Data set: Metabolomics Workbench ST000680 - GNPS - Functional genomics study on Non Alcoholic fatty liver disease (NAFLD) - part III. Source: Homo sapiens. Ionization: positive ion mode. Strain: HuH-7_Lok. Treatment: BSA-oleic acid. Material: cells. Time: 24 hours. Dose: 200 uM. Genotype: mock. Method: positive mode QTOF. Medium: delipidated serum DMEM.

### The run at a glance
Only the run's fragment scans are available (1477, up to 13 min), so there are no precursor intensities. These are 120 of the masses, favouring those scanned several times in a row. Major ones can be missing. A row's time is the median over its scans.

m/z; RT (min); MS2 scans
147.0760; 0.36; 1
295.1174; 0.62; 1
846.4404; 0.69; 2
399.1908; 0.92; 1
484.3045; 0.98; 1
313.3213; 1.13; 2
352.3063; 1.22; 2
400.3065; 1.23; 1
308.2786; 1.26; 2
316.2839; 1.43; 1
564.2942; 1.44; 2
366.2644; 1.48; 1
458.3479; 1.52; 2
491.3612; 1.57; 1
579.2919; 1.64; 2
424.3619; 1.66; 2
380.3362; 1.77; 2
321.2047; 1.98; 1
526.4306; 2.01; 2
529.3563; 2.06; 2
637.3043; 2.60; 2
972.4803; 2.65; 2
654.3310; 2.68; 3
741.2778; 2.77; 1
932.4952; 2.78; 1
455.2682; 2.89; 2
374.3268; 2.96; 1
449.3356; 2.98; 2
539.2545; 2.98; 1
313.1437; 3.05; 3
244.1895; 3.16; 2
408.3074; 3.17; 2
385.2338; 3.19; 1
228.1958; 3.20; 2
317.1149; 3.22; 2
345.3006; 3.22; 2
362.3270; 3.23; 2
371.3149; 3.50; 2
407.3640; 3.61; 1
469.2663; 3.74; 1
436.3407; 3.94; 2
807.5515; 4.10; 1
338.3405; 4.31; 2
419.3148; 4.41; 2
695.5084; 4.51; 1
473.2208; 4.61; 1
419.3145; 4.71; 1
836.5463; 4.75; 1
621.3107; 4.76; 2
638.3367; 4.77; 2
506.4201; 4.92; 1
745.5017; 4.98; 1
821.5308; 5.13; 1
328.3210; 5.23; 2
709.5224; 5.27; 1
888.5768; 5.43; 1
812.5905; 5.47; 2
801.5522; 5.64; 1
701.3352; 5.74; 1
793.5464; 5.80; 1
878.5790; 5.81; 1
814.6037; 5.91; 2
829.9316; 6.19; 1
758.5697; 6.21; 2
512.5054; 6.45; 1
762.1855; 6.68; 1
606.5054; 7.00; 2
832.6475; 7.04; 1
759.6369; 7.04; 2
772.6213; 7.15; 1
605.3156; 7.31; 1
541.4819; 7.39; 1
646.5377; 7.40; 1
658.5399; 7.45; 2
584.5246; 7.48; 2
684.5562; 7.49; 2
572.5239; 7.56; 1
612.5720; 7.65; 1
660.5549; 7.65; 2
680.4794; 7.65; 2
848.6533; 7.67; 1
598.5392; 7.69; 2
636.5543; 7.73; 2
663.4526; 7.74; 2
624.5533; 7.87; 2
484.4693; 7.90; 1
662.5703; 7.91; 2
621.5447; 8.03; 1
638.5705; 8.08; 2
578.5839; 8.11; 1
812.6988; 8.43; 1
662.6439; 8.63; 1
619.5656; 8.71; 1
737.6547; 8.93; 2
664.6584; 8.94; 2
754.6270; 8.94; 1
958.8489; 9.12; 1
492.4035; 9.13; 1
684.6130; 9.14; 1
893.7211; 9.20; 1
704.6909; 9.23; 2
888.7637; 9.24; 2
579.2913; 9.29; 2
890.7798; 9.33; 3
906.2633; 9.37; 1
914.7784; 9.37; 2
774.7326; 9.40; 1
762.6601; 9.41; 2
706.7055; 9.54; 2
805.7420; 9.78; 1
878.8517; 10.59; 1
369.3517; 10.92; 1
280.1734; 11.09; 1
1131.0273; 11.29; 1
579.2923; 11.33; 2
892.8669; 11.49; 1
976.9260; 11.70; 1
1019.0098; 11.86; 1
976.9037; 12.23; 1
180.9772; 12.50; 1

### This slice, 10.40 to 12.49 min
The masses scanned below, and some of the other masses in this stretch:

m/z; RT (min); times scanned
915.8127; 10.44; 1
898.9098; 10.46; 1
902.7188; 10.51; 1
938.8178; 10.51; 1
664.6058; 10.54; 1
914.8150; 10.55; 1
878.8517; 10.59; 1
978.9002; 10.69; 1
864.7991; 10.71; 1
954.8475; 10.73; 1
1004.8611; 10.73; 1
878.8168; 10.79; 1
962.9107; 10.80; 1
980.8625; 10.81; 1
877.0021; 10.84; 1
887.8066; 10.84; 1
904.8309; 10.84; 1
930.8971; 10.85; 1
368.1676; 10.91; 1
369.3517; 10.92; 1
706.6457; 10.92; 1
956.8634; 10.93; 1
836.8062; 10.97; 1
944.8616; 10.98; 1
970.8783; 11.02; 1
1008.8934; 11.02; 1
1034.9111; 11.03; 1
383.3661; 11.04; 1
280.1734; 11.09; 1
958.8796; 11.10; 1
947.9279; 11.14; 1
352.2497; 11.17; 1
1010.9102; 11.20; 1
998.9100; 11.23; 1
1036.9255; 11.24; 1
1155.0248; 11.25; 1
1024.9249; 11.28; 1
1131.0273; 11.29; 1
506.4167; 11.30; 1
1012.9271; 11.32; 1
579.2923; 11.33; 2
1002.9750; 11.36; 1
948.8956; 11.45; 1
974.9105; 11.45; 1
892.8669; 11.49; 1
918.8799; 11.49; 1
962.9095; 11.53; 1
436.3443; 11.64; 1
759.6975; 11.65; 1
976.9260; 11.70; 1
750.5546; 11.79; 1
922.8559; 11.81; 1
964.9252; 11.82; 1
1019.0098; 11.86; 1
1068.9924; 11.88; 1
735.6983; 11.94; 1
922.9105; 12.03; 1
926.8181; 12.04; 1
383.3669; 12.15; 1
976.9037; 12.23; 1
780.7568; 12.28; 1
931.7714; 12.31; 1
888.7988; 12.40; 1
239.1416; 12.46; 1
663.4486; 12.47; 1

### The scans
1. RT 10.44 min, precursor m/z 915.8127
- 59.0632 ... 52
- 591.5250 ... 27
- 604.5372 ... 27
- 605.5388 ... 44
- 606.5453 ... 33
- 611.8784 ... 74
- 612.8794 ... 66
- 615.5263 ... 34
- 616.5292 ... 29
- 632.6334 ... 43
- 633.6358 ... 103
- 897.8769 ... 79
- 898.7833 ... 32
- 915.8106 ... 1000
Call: Composition C57H107N2O6+; not identified further. This ion alone may not settle the call. Confidence 0.97.

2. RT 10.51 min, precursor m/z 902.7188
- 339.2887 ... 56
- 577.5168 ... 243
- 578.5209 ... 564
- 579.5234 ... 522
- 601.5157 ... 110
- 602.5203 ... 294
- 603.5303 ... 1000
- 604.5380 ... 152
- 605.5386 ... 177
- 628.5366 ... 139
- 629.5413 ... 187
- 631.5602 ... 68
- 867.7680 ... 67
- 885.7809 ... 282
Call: Best ion formula, uncertain: C58H96NO6+. Confidence 0.60.

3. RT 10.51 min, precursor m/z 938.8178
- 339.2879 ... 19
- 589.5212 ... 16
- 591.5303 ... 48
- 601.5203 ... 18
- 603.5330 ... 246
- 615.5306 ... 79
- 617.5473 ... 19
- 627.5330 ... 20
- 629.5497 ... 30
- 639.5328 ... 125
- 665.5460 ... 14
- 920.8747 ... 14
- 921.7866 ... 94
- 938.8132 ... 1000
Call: Lipid: TG 57:6 (C60H104O6, [M+NH4]+).

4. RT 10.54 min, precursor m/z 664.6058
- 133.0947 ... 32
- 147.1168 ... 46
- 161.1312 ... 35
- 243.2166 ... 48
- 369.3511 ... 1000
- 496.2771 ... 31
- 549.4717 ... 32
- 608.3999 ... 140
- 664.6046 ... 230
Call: [M+NH4]+ of CE 18:3, C45H74O2 (rule-based lipid annotation). The chain is known only by its carbons and double bonds.

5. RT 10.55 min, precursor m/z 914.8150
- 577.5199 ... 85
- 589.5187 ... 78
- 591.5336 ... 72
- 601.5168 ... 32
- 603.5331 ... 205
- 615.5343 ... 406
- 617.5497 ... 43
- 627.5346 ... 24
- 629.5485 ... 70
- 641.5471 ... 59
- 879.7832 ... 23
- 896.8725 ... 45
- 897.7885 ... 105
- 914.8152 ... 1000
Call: Lipid: TG 55:4 (C58H104O6, [M+NH4]+). Sum composition; the individual chains are not resolved.

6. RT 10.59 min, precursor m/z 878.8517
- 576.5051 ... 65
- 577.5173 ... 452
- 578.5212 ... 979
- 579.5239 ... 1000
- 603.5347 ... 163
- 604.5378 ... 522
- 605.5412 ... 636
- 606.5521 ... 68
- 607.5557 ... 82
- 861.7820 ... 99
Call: Best ion formula, uncertain: C56H112NO5+.

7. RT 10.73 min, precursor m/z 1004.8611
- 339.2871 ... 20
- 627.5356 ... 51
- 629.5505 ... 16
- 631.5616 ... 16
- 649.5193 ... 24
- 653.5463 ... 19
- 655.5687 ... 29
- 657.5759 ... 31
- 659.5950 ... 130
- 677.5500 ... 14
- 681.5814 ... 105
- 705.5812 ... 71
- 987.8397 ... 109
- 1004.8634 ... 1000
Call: Composition C65H114NO6+; not identified further. Confidence 0.96.

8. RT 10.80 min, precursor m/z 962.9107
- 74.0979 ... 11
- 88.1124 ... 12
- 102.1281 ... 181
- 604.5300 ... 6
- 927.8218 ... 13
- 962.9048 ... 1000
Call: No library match. Formula: undetermined. Fragments with one fitting formula: 102.1281 C6H16N+, 88.1124 C5H14N+.

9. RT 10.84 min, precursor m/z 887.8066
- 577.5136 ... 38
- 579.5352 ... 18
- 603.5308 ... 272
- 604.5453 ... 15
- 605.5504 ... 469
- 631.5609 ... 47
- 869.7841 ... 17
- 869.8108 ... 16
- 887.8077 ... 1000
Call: Ion C57H107O6+, likely [M+H]+ of C57H106O6; structure open. Confidence 0.97.

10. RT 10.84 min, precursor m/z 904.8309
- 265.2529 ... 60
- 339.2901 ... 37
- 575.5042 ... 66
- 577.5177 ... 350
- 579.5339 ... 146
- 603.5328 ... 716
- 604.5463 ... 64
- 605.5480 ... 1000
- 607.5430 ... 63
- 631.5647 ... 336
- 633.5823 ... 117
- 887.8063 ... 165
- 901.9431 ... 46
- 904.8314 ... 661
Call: Comes out with scan 9, and together they fit one molecule, C57H106O6, as [M+H]+ there and [M+NH4]+ here. triacylglycerol; TG 54:2; C57H106O6; [M+NH4]+. Sum composition; the individual chains are not resolved.

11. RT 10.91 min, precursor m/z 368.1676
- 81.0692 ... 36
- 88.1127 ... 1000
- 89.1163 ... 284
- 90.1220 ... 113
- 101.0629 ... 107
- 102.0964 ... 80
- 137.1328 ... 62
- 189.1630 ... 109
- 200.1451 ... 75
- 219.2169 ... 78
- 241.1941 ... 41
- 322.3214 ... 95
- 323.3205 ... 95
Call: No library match. Formula: undetermined. Fragments with one fitting formula: 137.1328 C10H17+, 88.1127 C5H14N+.

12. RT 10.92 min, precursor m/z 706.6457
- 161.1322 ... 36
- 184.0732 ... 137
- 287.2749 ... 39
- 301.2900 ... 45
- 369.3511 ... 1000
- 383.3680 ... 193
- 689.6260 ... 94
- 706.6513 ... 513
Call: Fragments are those of a cholesteryl ester. Mass fits CE 21:3, C48H80O2, as [M+NH4]+.

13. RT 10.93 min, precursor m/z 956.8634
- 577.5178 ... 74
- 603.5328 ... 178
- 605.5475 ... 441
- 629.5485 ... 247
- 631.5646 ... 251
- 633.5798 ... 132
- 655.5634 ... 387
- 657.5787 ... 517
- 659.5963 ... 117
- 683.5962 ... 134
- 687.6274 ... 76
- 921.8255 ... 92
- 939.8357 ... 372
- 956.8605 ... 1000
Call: [M+NH4]+ of TG 58:4, C61H110O6 (rule-based lipid annotation).

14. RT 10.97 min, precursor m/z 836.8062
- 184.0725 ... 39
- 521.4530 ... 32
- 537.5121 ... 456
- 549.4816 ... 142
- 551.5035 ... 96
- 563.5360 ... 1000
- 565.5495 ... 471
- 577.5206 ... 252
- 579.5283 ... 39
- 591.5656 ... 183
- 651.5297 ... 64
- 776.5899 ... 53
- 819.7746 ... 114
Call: Composition C53H106NO5+; not identified further. Confidence 0.92.

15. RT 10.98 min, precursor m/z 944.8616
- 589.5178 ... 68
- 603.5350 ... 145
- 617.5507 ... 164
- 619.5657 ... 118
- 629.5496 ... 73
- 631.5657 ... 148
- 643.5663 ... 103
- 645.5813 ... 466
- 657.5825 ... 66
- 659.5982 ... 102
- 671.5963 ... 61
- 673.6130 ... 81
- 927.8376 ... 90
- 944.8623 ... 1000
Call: [M+NH4]+ of TG 57:3, C60H110O6 (rule-based lipid annotation).

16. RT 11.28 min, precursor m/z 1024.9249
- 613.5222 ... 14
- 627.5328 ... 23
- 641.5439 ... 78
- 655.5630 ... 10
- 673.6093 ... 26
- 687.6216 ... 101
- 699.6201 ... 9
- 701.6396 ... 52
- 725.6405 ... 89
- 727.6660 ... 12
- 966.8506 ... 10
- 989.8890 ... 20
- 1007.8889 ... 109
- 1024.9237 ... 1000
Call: Best ion formula, uncertain: C66H122NO6+.

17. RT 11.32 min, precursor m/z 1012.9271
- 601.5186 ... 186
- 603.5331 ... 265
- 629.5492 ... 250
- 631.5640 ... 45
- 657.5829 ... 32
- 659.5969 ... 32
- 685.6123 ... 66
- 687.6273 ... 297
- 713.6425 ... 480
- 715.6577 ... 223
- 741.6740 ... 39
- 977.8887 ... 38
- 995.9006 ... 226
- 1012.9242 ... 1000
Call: [M+NH4]+ of TG 62:4, C65H118O6 (rule-based lipid annotation).

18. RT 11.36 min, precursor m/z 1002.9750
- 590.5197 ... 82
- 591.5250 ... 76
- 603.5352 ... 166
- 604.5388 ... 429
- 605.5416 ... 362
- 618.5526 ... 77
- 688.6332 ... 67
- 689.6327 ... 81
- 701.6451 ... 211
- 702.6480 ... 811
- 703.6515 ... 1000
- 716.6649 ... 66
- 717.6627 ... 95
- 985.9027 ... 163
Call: Best ion formula, uncertain: C65H128NO5+. Confidence 0.51.

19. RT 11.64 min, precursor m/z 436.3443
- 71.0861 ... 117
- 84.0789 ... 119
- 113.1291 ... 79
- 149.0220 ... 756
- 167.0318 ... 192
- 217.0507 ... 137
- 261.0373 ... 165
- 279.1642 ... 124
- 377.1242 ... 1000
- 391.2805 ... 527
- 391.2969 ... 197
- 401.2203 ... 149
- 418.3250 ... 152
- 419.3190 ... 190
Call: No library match. Formula: undetermined. Neutral losses: NH3 to 419.3190. Fragments with one fitting formula: 71.0861 C5H11+.

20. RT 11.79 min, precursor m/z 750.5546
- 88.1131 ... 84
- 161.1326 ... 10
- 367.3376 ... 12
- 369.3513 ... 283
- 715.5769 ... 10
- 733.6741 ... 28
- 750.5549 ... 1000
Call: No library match. Candidate ion formulas, none certain: C43H76NO9+, score 0.14. Fragments with one fitting formula: 88.1131 C5H14N+.

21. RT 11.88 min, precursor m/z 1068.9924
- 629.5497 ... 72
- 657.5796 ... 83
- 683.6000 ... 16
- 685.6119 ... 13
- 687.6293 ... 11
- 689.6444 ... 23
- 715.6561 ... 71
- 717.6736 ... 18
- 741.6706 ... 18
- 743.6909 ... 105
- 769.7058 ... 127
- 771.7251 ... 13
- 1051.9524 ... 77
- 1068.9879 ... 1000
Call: Ion C69H130NO6+, likely [M+NH4]+ of C69H126O6; structure open. Confidence 0.90.

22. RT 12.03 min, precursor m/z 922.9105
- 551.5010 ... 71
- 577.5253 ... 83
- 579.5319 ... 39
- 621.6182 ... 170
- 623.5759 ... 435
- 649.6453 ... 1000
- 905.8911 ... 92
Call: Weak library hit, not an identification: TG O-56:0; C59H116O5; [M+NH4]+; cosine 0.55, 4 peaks. Formula: undetermined.

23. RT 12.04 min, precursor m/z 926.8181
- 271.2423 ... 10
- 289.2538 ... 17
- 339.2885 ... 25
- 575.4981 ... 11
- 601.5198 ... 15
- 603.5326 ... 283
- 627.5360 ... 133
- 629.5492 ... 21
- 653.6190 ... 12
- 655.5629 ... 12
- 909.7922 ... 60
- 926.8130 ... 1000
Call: [M+NH4]+ of TG 56:5, C59H104O6 (rule-based lipid annotation).

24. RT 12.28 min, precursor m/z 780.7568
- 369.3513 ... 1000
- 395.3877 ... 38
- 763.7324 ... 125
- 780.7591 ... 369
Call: Likely the lipid CE 26:1 (C53H94O2, [M+NH4]+). Confidence 0.74.

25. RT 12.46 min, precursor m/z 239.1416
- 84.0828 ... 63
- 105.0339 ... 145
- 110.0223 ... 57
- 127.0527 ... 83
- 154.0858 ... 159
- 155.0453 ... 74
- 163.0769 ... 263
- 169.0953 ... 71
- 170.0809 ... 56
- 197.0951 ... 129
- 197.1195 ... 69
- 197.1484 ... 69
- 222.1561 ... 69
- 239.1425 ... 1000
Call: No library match. Formula: undetermined. Neutral losses: C3H6 to 197.0951.

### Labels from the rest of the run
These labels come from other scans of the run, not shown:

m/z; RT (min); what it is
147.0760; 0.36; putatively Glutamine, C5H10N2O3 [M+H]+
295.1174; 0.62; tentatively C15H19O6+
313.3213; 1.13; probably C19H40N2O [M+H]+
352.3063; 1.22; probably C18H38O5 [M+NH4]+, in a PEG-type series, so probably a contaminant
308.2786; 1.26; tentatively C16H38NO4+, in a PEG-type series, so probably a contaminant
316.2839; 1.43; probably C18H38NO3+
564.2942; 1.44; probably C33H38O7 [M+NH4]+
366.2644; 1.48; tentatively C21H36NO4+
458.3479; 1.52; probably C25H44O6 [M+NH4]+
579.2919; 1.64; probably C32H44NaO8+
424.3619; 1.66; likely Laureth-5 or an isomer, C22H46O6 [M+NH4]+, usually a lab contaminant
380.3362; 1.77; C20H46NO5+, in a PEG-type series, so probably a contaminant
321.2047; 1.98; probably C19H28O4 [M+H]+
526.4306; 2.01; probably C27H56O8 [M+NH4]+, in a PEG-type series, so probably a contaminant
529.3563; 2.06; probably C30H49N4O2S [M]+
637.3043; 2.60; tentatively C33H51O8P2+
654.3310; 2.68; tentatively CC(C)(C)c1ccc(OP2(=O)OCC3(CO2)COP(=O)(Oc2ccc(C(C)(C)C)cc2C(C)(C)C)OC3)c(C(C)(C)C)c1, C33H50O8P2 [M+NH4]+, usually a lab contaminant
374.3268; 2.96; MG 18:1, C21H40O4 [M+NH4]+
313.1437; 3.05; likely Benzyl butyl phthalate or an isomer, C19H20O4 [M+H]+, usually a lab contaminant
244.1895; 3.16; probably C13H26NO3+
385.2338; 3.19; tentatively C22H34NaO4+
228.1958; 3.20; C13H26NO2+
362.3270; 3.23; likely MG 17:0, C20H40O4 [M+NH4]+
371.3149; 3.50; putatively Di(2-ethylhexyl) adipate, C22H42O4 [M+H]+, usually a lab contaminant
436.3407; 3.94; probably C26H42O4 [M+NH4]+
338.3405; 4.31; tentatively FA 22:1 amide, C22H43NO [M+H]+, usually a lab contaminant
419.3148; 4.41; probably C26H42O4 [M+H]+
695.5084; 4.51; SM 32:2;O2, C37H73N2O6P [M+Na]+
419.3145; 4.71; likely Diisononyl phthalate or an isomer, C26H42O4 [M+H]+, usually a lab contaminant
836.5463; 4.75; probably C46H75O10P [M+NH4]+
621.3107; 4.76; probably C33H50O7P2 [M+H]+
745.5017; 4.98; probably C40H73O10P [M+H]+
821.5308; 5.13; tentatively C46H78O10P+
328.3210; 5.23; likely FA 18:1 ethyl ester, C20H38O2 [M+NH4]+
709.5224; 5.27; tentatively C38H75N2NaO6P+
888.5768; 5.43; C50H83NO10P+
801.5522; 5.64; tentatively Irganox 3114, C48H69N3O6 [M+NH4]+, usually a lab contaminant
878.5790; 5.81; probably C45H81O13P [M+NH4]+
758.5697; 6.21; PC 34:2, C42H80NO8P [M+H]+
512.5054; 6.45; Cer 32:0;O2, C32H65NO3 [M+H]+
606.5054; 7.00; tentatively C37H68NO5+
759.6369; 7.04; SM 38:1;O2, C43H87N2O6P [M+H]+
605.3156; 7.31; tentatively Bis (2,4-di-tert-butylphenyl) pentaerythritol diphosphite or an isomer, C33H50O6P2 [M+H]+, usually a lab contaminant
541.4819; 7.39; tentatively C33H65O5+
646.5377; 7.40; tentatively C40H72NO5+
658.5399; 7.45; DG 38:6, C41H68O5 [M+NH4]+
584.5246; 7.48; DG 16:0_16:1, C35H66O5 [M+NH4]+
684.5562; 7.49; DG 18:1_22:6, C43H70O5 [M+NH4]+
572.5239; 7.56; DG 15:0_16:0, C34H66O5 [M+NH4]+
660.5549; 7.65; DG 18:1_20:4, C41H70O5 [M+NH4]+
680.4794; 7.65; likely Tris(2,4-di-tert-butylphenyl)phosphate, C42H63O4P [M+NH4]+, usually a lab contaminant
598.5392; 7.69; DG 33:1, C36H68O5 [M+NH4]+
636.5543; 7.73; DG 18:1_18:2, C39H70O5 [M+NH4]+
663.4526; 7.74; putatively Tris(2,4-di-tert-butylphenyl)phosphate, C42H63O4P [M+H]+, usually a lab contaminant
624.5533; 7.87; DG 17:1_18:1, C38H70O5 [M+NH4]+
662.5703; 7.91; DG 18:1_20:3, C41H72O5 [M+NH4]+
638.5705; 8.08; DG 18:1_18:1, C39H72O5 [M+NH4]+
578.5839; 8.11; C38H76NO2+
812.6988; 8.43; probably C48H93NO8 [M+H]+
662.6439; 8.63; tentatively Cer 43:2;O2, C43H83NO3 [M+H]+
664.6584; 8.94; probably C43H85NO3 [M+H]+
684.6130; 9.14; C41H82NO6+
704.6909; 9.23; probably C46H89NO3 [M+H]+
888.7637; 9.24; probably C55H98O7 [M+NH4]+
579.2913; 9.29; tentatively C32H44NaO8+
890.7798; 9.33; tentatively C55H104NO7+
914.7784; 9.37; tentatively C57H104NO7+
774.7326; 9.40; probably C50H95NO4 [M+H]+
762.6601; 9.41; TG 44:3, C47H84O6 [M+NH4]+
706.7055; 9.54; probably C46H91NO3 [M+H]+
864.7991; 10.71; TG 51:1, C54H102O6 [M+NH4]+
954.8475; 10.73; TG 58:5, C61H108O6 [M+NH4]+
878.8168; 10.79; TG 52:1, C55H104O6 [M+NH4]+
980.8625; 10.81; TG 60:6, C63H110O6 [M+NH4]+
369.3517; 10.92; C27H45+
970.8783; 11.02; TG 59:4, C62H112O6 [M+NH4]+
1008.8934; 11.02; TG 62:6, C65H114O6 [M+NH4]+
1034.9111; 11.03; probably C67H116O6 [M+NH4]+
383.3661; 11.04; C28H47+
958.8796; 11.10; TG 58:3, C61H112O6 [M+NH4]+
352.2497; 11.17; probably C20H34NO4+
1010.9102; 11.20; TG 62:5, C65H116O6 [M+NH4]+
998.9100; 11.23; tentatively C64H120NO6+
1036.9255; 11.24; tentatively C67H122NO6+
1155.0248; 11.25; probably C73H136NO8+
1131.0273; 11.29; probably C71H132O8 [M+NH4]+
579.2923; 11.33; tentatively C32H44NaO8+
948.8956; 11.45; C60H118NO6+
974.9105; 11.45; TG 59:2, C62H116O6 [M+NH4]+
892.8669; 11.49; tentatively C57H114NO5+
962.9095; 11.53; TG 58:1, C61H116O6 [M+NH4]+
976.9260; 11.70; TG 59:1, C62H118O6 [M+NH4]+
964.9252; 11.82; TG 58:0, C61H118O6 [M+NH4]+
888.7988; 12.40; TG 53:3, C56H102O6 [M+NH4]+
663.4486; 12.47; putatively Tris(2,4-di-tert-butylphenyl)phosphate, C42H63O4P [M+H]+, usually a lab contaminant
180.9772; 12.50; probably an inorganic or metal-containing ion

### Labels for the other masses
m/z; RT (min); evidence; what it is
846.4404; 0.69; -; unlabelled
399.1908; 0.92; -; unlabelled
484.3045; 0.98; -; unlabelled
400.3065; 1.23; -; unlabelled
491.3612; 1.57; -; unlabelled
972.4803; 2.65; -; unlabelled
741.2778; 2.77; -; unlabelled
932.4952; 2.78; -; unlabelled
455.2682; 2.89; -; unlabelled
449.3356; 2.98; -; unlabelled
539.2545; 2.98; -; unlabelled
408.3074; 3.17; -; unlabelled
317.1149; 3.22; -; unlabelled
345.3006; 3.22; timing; probably [M+H]+ of the molecule that gives 362.3270 (likely MG 17:0)
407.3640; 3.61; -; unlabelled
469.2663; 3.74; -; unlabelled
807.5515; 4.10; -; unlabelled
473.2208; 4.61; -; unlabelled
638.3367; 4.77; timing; probably [M+NH4]+ of the molecule that gives 621.3107 (C33H50O7P2)
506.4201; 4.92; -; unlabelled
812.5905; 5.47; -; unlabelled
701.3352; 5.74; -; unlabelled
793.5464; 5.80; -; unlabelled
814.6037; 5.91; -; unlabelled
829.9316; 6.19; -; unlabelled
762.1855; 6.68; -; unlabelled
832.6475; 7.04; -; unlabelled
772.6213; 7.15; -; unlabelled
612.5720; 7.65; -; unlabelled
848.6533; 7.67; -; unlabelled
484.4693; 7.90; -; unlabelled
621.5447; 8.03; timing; probably [M+H]+ of the molecule that gives 638.5705 (DG 18:1_18:1)
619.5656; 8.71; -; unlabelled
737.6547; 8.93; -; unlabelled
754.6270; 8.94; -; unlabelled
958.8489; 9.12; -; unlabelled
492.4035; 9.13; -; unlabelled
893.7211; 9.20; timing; probably [M+Na]+ of the molecule that gives 888.7637 (C55H98O7)
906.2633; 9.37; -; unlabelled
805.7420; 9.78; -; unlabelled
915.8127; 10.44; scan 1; probably C57H107N2O6+
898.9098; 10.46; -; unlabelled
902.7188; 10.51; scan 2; tentatively C58H96NO6+
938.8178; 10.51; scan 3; TG 57:6, C60H104O6 [M+NH4]+
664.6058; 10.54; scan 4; CE 18:3, C45H74O2 [M+NH4]+
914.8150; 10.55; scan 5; TG 55:4, C58H104O6 [M+NH4]+
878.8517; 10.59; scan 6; tentatively C56H112NO5+
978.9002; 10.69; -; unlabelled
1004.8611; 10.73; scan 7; C65H114NO6+
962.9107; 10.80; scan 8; unlabelled
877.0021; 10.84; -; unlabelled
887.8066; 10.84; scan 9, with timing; probably [M+H]+ of the molecule that gives 904.8309 (TG 54:2)
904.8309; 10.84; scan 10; TG 54:2, C57H106O6 [M+NH4]+
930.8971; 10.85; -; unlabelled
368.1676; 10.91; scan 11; unlabelled
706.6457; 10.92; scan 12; CE 21:3, C48H80O2 [M+NH4]+
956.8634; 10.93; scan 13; TG 58:4, C61H110O6 [M+NH4]+
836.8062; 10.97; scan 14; C53H106NO5+
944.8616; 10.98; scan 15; TG 57:3, C60H110O6 [M+NH4]+
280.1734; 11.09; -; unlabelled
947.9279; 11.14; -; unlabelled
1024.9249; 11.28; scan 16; tentatively C66H122NO6+
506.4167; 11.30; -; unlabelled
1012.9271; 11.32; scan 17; TG 62:4, C65H118O6 [M+NH4]+
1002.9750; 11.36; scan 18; tentatively C65H128NO5+
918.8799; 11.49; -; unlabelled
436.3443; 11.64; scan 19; unlabelled
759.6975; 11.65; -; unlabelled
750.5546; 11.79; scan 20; unlabelled
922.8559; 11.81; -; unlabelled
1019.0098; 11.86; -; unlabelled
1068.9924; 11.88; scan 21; probably C69H126O6 [M+NH4]+
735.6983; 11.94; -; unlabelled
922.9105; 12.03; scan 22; unlabelled
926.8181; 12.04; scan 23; TG 56:5, C59H104O6 [M+NH4]+
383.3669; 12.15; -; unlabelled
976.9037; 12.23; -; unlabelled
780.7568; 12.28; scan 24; likely CE 26:1, C53H94O2 [M+NH4]+
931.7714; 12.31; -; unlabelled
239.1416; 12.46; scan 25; unlabelled

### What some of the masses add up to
- At 3.23 min, 2 masses probably come from one molecule, likely MG 17:0 (C20H40O4): 362.3270 [M+NH4]+ and 345.3006 [M+H]+.
- At 4.76 min, 2 masses probably come from one molecule, C33H50O7P2: 621.3107 [M+H]+ and 638.3367 [M+NH4]+.
- At 8.08 min, 2 masses probably come from one molecule, DG 18:1_18:1 (C39H72O5): 638.5705 [M+NH4]+ and 621.5447 [M+H]+.
- At 9.24 min, 2 masses probably come from one molecule, C55H98O7: 888.7637 [M+NH4]+ and 893.7211 [M+Na]+.
- At 10.84 min, 2 masses probably come from one molecule, TG 54:2 (C57H106O6): 904.8309 [M+NH4]+ and 887.8066 [M+H]+.